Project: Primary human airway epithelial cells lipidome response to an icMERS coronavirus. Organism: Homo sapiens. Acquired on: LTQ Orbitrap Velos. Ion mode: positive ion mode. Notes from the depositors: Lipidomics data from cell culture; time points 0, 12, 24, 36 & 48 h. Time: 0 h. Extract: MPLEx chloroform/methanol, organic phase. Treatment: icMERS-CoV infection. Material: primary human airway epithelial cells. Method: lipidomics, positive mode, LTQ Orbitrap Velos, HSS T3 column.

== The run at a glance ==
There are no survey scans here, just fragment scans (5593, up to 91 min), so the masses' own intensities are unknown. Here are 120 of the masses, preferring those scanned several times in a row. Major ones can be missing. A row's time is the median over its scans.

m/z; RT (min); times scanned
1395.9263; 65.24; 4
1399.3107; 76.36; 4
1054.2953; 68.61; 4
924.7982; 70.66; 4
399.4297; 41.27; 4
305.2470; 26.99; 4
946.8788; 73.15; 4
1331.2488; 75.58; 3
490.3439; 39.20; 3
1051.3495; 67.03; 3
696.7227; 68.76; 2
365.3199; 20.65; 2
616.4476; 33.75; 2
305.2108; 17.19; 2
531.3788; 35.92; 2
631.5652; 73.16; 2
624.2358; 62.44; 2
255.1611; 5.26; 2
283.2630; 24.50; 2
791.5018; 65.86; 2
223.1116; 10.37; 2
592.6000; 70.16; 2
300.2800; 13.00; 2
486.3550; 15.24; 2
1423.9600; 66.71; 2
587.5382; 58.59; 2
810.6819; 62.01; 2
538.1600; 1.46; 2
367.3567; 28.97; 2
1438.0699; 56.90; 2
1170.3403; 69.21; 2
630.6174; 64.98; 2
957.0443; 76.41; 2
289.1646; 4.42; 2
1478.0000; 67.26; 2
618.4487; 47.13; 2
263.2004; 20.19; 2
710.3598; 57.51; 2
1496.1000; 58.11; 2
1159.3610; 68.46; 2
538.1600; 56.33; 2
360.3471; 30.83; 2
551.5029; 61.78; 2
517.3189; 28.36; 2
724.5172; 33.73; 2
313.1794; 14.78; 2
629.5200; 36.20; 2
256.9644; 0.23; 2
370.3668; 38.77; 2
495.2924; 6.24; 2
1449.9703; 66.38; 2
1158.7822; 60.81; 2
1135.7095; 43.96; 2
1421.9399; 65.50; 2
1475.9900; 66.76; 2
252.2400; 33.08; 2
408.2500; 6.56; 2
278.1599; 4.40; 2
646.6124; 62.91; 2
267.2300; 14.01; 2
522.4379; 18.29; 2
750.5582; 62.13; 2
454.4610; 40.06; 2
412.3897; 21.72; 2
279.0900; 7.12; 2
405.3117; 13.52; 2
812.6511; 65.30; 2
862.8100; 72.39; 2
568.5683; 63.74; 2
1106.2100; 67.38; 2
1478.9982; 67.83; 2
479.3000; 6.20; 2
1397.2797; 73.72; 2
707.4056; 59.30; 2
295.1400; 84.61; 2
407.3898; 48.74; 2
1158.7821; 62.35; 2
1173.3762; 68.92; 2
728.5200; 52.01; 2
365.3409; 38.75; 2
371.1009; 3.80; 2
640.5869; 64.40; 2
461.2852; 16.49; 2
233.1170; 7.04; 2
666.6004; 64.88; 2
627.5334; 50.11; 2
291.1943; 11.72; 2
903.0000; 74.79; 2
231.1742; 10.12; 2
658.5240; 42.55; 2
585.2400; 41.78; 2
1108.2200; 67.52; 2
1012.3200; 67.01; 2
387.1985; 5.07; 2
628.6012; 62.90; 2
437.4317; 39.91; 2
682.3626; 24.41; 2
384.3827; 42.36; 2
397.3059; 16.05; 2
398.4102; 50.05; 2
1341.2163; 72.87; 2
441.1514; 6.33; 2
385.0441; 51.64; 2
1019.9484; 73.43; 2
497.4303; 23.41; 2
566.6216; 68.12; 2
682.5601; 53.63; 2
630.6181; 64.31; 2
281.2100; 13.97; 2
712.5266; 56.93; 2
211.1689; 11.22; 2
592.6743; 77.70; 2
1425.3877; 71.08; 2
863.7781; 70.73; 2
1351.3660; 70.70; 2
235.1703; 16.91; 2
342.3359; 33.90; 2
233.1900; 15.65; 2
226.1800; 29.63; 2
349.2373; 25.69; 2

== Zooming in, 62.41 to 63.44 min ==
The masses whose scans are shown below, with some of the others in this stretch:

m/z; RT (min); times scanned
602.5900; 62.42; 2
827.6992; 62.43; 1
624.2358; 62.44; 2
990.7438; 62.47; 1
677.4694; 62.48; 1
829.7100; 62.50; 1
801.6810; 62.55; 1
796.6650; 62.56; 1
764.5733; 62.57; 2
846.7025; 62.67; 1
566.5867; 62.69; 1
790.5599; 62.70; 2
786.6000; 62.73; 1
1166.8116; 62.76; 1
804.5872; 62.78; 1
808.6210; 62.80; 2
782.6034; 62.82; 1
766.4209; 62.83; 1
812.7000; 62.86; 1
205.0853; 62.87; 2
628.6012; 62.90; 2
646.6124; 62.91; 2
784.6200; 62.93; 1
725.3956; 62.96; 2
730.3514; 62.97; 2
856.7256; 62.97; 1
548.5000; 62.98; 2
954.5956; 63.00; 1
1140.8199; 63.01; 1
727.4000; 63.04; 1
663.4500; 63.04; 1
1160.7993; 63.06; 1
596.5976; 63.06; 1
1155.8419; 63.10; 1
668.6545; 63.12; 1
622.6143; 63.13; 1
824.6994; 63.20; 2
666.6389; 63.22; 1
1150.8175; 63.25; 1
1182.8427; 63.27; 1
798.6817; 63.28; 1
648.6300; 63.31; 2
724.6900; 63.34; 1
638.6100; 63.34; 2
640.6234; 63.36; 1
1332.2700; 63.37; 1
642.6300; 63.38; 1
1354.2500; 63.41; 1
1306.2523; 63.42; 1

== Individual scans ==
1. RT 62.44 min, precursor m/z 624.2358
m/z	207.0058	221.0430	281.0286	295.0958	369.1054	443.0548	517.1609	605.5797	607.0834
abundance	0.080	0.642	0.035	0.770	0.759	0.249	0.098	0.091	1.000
Reads as siloxane background ion. This scan alone may not settle the call.

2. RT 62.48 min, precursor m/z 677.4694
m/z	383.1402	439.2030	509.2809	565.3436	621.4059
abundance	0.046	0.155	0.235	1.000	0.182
Tentative composition C43H66O4P+.
Peak formulas, by exact mass: 621.4059: C39H58O4P+; 565.3436: C35H50O4P+; 509.2809: C31H42O4P+; 439.2030: C26H32O4P+; 383.1402: C22H24O4P+

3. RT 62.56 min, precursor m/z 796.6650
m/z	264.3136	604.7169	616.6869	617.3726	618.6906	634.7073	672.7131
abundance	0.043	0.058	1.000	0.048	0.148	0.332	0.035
Ion formula C47H90NO8+; adduct and structure open. This scan alone may not settle the call.

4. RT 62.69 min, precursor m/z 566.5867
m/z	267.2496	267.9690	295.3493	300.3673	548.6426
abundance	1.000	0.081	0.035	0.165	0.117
Tentative composition C37H76NO2+. Much of the strong signal is not assigned to this ion.

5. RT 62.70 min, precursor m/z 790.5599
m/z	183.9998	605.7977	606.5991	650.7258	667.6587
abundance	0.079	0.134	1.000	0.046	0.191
Tentative composition C42H81NO10P+. This scan alone may not settle the call.

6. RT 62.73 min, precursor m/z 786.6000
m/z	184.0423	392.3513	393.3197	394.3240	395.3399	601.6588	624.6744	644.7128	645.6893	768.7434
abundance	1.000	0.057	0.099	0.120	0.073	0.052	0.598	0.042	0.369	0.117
Tentative composition C44H85NO8P+. This scan alone may not settle the call.

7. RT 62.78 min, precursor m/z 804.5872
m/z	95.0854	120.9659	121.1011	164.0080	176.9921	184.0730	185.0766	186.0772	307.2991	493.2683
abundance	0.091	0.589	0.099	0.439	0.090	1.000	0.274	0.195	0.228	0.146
Tentative composition C45H84NNaO7P+. Class: Glycerophospholipids.
Peak formulas, by exact mass: 493.2683: C25H43NaO6P+; 307.2991: C21H39O+; 176.9921: C3H7NaO5P+; 164.0080: C2H8NNaO4P+; 121.1011: C9H13+; 95.0854: C7H11+

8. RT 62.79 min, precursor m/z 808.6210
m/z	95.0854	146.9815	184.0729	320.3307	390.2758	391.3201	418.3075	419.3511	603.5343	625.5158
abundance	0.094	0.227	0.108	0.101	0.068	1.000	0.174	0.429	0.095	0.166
Ion formula C47H87NO7P+; adduct and structure open.
Peak formulas, by exact mass: 603.5343: C39H71O4+; 419.3511: C27H47O3+; 418.3075: C22H45NO4P+; 391.3201: C25H43O3+; 390.2758: C20H41NO4P+; 320.3307: C22H42N+; 184.0729: C5H15NO4P+; 95.0854: C7H11+

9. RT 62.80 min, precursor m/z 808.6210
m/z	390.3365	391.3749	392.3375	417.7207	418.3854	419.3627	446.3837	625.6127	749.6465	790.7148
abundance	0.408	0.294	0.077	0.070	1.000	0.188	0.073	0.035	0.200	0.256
Ion formula C47H87NO7P+; adduct and structure open. This scan alone may not settle the call.

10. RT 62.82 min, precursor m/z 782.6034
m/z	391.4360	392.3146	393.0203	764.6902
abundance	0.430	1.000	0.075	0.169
Tentative composition C45H85NO7P+.
Peak formulas, by exact mass: 392.3146: C24H42NO3+

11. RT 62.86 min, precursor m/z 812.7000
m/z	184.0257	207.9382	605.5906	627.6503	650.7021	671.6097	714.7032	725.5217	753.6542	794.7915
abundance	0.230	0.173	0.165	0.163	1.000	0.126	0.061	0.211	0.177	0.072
Tentative composition C48H94NO8+. This scan alone may not settle the call.

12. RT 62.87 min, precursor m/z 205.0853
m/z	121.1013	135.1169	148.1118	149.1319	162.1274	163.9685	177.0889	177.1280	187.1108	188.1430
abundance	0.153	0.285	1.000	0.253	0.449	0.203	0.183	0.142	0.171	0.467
Tentative composition C12H13O3+. This scan alone may not settle the call.

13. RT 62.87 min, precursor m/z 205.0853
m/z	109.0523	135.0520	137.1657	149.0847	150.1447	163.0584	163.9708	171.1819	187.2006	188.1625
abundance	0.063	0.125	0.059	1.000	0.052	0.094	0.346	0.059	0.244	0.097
Tentative composition C12H13O3+. This scan alone may not settle the call. Much of the strong signal is not assigned to this ion.

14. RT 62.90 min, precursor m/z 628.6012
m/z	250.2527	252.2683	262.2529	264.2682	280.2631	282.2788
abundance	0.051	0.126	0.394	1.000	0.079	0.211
Ion formula C42H78NO2+; adduct and structure open.
Peak formulas, by exact mass: 282.2788: C18H36NO+; 280.2631: C18H34NO+; 264.2682: C18H34N+; 262.2529: C18H32N+; 252.2683: C17H34N+; 250.2527: C17H32N+

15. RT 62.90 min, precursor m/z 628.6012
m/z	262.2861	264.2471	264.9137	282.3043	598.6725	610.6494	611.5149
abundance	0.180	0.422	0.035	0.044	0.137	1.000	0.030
Ion formula C42H78NO2+; adduct and structure open. This scan alone may not settle the call. Much of the strong signal is not assigned to this ion.

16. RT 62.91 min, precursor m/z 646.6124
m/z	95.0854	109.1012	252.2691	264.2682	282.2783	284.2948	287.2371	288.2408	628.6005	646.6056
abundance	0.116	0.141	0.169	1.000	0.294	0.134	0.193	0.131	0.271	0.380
Level 3: Cer 18:1;O2/24:2 | C42H79NO3 | [M+H]+. Double-bond positions are not determined.
Peak formulas, by exact mass: 646.6056: C42H80NO3+ (precursor); 628.6005: C42H78NO2+; 287.2371: C20H31O+; 284.2948: C18H38NO+; 282.2783: C18H36NO+; 264.2682: C18H34N+; 252.2691: C17H34N+; 109.1012: C8H13+; 95.0854: C7H11+

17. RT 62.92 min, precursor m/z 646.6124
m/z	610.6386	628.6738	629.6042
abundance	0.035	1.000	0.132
Ion formula C42H80NO3+; adduct and structure open. This scan alone may not settle the call. Much of the strong signal is not assigned to this ion.

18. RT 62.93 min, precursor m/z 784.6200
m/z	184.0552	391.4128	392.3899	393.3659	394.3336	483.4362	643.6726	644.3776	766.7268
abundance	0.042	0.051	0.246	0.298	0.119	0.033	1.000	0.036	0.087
Tentative composition C45H87NO7P+. Much of the strong signal is not assigned to this ion.

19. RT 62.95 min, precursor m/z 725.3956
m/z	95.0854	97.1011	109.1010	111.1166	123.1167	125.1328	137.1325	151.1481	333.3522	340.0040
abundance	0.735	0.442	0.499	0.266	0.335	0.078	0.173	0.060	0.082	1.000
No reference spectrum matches. Formula: undetermined. By mass alone: 151.1481 C11H19+, 137.1325 C10H17+, 125.1328 C9H17+, 123.1167 C9H15+, 111.1166 C8H15+, 109.1010 C8H13+, 97.1011 C7H13+, 95.0854 C7H11+.

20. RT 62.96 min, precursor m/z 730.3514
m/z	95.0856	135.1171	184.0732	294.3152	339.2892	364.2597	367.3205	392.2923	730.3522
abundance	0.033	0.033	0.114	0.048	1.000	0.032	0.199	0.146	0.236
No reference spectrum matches. Candidate ion formulas, none certain: C49H48NO5+, score 0.09.

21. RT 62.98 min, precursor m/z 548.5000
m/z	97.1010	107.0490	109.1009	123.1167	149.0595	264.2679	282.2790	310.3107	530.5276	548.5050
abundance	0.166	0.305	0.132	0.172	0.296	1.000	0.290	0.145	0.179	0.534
The fragments point to ceramide: Cer 18:1;O2/17:2, C35H65NO3, [M+H]+.
Peak formulas, by exact mass: 548.5050: C35H66NO3+ (precursor); 310.3107: C20H40NO+; 282.2790: C18H36NO+; 264.2679: C18H34N+; 149.0595: C9H9O2+; 123.1167: C9H15+; 109.1009: C8H13+; 107.0490: C7H7O+; 97.1010: C7H13+

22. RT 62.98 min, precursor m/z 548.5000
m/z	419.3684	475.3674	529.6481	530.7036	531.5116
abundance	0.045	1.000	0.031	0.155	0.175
Tentative composition C35H66NO3+. This scan alone may not settle the call. Much of the strong signal is not assigned to this ion.

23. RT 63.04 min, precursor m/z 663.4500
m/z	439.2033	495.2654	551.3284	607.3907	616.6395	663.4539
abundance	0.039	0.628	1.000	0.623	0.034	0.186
Tris(2,4-di-tert-butylphenyl)phosphate, CC(C)(C)c1ccc(OP(=O)(Oc2ccc(C(C)(C)C)cc2C(C)(C)C)Oc2ccc(C(C)(C)C)cc2C(C)(C)C)c(C(C)(C)C)c1 or a close isomer (C42H63O4P, [M+H]+).
Possible structures for C42H63O4P [M+H]+ (probability): Tris(2,4-di-tert-butylphenyl)phosphate, CC(C)(C)c1ccc(OP(=O)(Oc2ccc(C(C)(C)C)cc2C(C)(C)C)Oc2ccc(C(C)(C)C)cc2C(C)(C)C)c(C(C)(C)C)c1: 0.47; something else: 0.53
Peak formulas, by exact mass: 663.4539: C42H64O4P+ (precursor); 607.3907: C38H56O4P+; 551.3284: C34H48O4P+; 495.2654: C30H40O4P+

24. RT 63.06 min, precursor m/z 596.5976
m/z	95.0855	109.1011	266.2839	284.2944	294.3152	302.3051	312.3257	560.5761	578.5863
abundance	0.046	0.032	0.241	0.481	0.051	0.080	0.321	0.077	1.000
C38H77NO3, seen as [M+H]+: Cer 38:0;O2. Only the total of carbons and double bonds is known.
Peak formulas, by exact mass: 578.5863: C38H76NO2+; 560.5761: C38H74NO+; 312.3257: C20H42NO+; 302.3051: C18H40NO2+; 294.3152: C20H40N+; 284.2944: C18H38NO+; 266.2839: C18H36N+; 109.1011: C8H13+; 95.0855: C7H11+

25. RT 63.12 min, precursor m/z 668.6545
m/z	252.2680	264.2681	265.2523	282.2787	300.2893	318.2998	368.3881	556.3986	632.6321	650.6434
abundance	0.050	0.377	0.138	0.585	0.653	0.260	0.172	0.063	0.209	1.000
A weak lead: Cer 42:0;O3, C42H85NO4, [M+H]+.
Peak formulas, by exact mass: 650.6434: C42H84NO3+; 632.6321: C42H82NO2+; 368.3881: C24H50NO+; 318.2998: C18H40NO3+; 300.2893: C18H38NO2+; 282.2787: C18H36NO+; 265.2523: C18H33O+; 264.2681: C18H34N+; 252.2680: C17H34N+

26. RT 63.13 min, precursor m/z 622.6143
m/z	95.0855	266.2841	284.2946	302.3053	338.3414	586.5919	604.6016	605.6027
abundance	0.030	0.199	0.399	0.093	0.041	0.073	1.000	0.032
Likely formula C40H79NO3 ([M+H]+, ion C40H80NO3+).
Peak formulas, by exact mass: 604.6016: C40H78NO2+; 586.5919: C40H76NO+; 338.3414: C22H44NO+; 302.3053: C18H40NO2+; 284.2946: C18H38NO+; 266.2841: C18H36N+

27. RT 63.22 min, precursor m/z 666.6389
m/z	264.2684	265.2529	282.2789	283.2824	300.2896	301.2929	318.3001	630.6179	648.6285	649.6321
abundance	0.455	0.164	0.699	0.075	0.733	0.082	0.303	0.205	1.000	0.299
Likely formula C42H83NO4 ([M+H]+, ion C42H84NO4+).
Peak formulas, by exact mass: 648.6285: C42H82NO3+; 630.6179: C42H80NO2+; 318.3001: C18H40NO3+; 300.2896: C18H38NO2+; 282.2789: C18H36NO+; 265.2529: C18H33O+; 264.2684: C18H34N+

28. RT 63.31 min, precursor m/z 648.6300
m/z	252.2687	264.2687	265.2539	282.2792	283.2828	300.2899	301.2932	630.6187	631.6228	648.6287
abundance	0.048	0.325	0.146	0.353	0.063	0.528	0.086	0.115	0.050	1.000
ceramide; Cer 18:1;O2/24:1; C42H81NO3; [M+H]+. Double-bond positions are not determined.
Peak formulas, by exact mass: 648.6287: C42H82NO3+ (precursor); 630.6187: C42H80NO2+; 300.2899: C18H38NO2+; 282.2792: C18H36NO+; 264.2687: C18H34N+; 252.2687: C17H34N+

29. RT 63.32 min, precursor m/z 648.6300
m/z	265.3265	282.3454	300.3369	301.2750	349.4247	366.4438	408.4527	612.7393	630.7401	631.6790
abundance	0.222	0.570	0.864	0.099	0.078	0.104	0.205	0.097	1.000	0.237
Ion formula C42H82NO3+; adduct and structure open. This scan alone may not settle the call. Much of the strong signal is not assigned to this ion.

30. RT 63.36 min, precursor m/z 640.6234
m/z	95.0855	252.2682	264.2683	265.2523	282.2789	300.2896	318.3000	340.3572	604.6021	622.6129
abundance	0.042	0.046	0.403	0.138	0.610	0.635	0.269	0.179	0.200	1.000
A weak lead: Cer 40:0;O3, C40H81NO4, [M+H]+.
Peak formulas, by exact mass: 622.6129: C40H80NO3+; 604.6021: C40H78NO2+; 340.3572: C22H46NO+; 318.3000: C18H40NO3+; 300.2896: C18H38NO2+; 282.2789: C18H36NO+; 265.2523: C18H33O+; 264.2683: C18H34N+; 252.2682: C17H34N+; 95.0855: C7H11+

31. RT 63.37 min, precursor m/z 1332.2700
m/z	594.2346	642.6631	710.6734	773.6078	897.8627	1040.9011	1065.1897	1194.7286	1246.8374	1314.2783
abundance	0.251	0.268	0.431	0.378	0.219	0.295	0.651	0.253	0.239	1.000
Tentative composition C84H167N2O8+. This ion alone may not settle the call.

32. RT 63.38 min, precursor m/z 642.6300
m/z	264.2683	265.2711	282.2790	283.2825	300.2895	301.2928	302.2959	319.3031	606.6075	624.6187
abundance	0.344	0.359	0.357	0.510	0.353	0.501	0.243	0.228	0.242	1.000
Tentative composition C40H82NO4+. What was isolated is the M+2 isotope of that ion.

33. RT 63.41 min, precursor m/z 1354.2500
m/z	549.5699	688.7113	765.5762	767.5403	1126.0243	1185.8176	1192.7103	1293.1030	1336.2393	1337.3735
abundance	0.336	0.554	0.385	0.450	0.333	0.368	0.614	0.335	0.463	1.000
Tentative composition C84H166N2NaO8+. This ion alone may not settle the call. Much of the strong signal is not assigned to this ion.

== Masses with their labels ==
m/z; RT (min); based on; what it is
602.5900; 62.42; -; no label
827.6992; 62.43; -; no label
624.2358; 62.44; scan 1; probably a siloxane background ion
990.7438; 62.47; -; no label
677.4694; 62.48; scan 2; tentatively C43H66O4P+
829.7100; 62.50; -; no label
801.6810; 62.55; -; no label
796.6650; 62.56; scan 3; probably C47H90NO8+
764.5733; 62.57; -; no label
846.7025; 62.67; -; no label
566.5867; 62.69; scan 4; tentatively C37H76NO2+ (the spectrum may be mixed)
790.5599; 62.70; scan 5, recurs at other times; tentatively C42H81NO10P+ (perhaps background, or a peak's tail)
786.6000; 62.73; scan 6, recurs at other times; tentatively C44H85NO8P+ (perhaps background, or a peak's tail)
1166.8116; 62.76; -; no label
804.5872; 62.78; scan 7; tentatively C45H84NNaO7P+
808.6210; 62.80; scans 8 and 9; C47H87NO7P+
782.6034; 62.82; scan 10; tentatively C45H85NO7P+
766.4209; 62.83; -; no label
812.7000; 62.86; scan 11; tentatively C48H94NO8+
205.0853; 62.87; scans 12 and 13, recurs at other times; tentatively C12H13O3+ (perhaps background, or a peak's tail)
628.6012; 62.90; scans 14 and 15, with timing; probably [M+H-H2O]+ of the molecule that gives 646.6124 (Cer 18:1;O2/24:2)
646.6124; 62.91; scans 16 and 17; Cer 18:1;O2/24:2, C42H79NO3 [M+H]+
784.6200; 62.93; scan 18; tentatively C45H87NO7P+ (the spectrum may be mixed)
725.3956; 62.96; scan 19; no label
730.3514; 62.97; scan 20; no label
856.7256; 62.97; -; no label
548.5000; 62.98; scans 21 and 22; Cer 18:1;O2/17:2, C35H65NO3 [M+H]+
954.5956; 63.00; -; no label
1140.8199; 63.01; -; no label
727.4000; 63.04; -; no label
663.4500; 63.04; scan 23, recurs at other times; Tris(2,4-di-tert-butylphenyl)phosphate or an isomer, C42H63O4P [M+H]+, usually a lab contaminant (perhaps background, or a peak's tail)
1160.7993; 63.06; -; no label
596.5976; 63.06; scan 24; putatively Cer 38:0;O2, C38H77NO3 [M+H]+
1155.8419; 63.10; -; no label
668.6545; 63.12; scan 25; tentatively Cer 42:0;O3, C42H85NO4 [M+H]+
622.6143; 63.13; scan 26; probably C40H79NO3 [M+H]+
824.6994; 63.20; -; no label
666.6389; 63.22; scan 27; probably C42H83NO4 [M+H]+
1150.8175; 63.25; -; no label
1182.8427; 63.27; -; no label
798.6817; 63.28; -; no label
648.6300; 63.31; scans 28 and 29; Cer 18:1;O2/24:1, C42H81NO3 [M+H]+
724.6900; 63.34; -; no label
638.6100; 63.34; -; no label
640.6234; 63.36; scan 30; tentatively Cer 40:0;O3, C40H81NO4 [M+H]+
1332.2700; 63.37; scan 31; tentatively C84H167N2O8+
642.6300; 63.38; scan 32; perhaps an isotope peak of C40H82NO4+
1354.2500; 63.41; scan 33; tentatively C84H166N2NaO8+ (the spectrum may be mixed)
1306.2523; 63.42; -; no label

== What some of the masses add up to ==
- At 62.91 min, 2 masses probably come from one molecule, Cer 18:1;O2/24:2 (C42H79NO3): 646.6124 [M+H]+ and 628.6012 [M+H-H2O]+.